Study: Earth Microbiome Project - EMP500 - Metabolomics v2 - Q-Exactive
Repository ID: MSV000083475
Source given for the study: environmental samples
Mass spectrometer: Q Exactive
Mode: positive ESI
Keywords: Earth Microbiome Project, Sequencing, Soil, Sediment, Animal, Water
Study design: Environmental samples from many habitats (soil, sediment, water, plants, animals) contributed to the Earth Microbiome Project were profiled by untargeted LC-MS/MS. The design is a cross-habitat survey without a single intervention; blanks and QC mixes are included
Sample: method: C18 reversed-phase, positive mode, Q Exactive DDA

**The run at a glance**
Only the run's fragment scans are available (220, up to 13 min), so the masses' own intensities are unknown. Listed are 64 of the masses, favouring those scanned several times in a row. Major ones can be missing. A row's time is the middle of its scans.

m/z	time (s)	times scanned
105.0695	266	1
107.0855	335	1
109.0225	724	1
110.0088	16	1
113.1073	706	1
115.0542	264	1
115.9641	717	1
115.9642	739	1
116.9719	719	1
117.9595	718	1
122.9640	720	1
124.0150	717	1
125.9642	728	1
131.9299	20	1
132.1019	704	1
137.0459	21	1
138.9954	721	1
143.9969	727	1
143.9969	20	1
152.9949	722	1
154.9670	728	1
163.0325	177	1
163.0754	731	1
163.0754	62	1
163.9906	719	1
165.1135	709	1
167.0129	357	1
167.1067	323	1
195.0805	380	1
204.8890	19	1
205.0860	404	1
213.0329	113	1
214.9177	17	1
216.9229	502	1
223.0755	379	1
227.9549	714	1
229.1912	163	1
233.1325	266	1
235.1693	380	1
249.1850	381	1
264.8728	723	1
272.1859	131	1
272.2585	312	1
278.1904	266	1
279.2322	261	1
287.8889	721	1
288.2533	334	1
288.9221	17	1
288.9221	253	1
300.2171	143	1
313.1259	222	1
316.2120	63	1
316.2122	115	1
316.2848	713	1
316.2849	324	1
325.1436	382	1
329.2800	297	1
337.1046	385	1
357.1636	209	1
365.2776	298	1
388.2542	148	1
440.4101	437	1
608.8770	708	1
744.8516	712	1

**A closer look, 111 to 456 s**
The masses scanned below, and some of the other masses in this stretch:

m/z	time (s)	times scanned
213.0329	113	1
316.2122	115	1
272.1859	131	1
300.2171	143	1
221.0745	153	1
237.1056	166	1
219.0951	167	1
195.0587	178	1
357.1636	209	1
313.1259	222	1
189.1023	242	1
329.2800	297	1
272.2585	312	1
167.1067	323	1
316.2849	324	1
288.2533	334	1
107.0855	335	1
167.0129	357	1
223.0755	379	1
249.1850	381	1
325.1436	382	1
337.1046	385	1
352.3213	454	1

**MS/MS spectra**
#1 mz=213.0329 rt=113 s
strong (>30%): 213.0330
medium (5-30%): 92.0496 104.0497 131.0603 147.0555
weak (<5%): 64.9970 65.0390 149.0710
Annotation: Ion C8H9N2O3S+, likely [M+H]+ of C8H8N2O3S; structure open.
Candidates for C8H8N2O3S [M+H]+, with the chance of each:
- 1-methylbenzimidazole-2-sulfonic acid, Cn1c(S(=O)(=O)O)nc2ccccc21, p=27%
- 6-methyl-1H-benzimidazole-2-sulfonic acid, Cc1ccc2nc(S(=O)(=O)O)[nH]c2c1, p=12%
- none of these, p=61%
Fragment ions:
- m/z 65.0390 C5H5+ (C3H4N2O3S lost)
- m/z 92.0496 C6H6N+ (C2H3NO3S lost)
- m/z 104.0497 C7H6N+ (CH3NO3S lost)
- m/z 131.0603 C8H7N2+ (H2O3S lost)
- m/z 147.0555 C8H7N2O+ (H2O2S lost)
- m/z 149.0710 C8H9N2O+ (O2S lost)
- m/z 213.0330 precursor

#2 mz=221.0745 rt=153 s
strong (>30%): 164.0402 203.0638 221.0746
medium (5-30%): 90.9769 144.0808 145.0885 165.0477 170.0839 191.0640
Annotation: Ion C11H13N2OS+, likely [M+H]+ of C11H12N2OS; structure open.
Fragment ions:
- m/z 144.0808 C10H10N+ (CH3NOS lost)
- m/z 145.0885 C10H11N+•
- m/z 164.0402 C8H8N2S+•
- m/z 165.0477 C8H9N2S+ (C3H4O lost)
- m/z 170.0839 C11H10N2+•
- m/z 191.0640 C10H11N2S+ (CH2O lost)
- m/z 203.0638 C11H11N2S+ (H2O lost)
- m/z 221.0746 precursor

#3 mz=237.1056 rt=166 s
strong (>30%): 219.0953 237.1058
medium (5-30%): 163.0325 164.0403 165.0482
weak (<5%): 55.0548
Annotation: Ion C12H17N2OS+, likely [M+H]+ of C12H16N2OS; structure open.
Candidates for C12H16N2OS [M+H]+, with the chance of each:
- Cc1ccc2nc(SCC(C)(C)O)[nH]c2c1, p=21%
- 2-methyl-1-(1-methylbenzimidazol-2-yl)sulfanylpropan-2-ol, Cn1c(SCC(C)(C)O)nc2ccccc21, p=9%
- none of these, p=70%
Fragment ions:
- m/z 163.0325 C8H7N2S+ (C4H10O lost)
- m/z 164.0403 C8H8N2S+•
- m/z 165.0482 C8H9N2S+ (C4H8O lost)
- m/z 219.0953 C12H15N2S+ (H2O lost)
- m/z 237.1058 precursor

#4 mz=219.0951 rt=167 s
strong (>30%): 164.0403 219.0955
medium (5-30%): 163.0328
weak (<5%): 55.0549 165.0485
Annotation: Elutes with scan 3, and the two masses fit one molecule, C12H16N2OS, as [M+H]+ there and [M+H-H2O]+ here. So this ion is probably C12H15N2S+.
Fragment ions:
- m/z 55.0549 C4H7+ (C8H8N2S lost)
- m/z 163.0328 C8H7N2S+ (C4H8 lost)
- m/z 164.0403 C8H8N2S+•
- m/z 165.0485 C8H9N2S+ (C4H6 lost)
- m/z 219.0955 precursor

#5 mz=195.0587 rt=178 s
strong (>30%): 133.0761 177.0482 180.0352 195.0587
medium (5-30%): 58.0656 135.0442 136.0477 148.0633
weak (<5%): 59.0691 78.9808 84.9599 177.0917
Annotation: Ion C9H11N2OS+, likely [M+H]+ of C9H10N2OS; structure open.
Fragment ions:
- m/z 58.0656 C3H8N+ (C6H3NOS lost)
- m/z 133.0761 C8H9N2+ (CH2OS lost)
- m/z 148.0633 C8H8N2O+•
- m/z 177.0482 C9H9N2S+ (H2O lost)
- m/z 180.0352 C8H8N2OS+•
- m/z 195.0587 precursor

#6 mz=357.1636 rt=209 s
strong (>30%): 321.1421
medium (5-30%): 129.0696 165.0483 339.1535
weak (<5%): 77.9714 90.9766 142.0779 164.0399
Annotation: Best ion formula, uncertain: C20H25N2O2S+.
Fragment ions:
- m/z 129.0696 C10H9+
- m/z 165.0483 C8H9N2S+ (C12H16O2 lost)
- m/z 321.1421 C20H21N2S+ (2 H2O lost)
- m/z 339.1535 C20H23N2OS+ (H2O lost)

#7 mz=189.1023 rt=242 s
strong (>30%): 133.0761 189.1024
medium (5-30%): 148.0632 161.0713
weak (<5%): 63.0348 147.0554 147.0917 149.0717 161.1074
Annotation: Ion C11H13N2O+, likely [M+H]+ of C11H12N2O; structure open.
Candidates for C11H12N2O [M+H]+, with the chance of each:
- 1-methyl-3-prop-2-enylbenzimidazol-2-one, C=CCn1c(=O)n(C)c2ccccc21, p=10%
- none of these, p=90%
Fragment ions:
- m/z 133.0761 C8H9N2+ (C3H4O lost)
- m/z 147.0554 C8H7N2O+ (C3H6 lost)
- m/z 148.0632 C8H8N2O+•
- m/z 149.0717 C8H9N2O+ (C3H4 lost)
- m/z 161.0713 C9H9N2O+ (C2H4 lost)
- m/z 161.1074 C10H13N2+ (CO lost)
- m/z 189.1024 precursor

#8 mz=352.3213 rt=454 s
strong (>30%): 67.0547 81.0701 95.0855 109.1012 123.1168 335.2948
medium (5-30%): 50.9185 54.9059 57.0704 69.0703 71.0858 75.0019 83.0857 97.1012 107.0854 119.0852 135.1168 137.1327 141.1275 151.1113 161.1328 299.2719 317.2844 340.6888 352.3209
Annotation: Ion C22H42NO2+, likely [M+NH4]+ of C22H38O2; structure open.
Fragment ions:
- m/z 57.0704 C4H9+
- m/z 67.0547 C5H7+
- m/z 69.0703 C5H9+
- m/z 71.0858 C5H11+
- m/z 81.0701 C6H9+
- m/z 83.0857 C6H11+
- m/z 95.0855 C7H11+
- m/z 97.1012 C7H13+
- m/z 107.0854 C8H11+
- m/z 109.1012 C8H13+
- m/z 119.0852 C9H11+
- m/z 123.1168 C9H15+
- m/z 135.1168 C10H15+
- m/z 137.1327 C10H17+
- m/z 141.1275 C9H17O+
- m/z 151.1113 C10H15O+
- m/z 161.1328 C12H17+
- m/z 317.2844 C22H37O+ (H2O + NH3 lost)
- m/z 335.2948 C22H39O2+ (NH3 lost)
- m/z 352.3209 precursor

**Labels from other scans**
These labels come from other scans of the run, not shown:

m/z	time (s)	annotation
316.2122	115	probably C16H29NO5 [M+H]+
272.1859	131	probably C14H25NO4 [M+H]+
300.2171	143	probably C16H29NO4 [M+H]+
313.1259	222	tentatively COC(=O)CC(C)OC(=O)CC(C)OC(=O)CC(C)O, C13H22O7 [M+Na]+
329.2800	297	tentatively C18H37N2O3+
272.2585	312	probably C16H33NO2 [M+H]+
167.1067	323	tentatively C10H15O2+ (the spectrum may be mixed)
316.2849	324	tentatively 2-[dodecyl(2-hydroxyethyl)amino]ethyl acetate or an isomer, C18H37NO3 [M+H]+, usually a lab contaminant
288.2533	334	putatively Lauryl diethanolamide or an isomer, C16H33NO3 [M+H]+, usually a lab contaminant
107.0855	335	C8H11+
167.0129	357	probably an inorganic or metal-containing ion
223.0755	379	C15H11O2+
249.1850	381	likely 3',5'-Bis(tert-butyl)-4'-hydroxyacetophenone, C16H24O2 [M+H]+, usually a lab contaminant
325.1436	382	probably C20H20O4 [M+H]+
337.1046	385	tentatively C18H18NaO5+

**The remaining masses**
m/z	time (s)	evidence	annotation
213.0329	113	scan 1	probably C8H8N2O3S [M+H]+
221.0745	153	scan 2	probably C11H12N2OS [M+H]+
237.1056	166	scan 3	probably C12H16N2OS [M+H]+
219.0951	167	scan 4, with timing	probably [M+H-H2O]+ of the molecule that gives 237.1056 (C12H16N2OS)
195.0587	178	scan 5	probably C9H10N2OS [M+H]+
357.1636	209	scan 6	tentatively C20H25N2O2S+
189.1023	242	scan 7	probably C11H12N2O [M+H]+
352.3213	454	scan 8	probably C22H38O2 [M+NH4]+

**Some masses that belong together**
- At 166 s, 2 masses probably come from one molecule, C12H16N2OS: 237.1056 [M+H]+ and 219.0951 [M+H-H2O]+.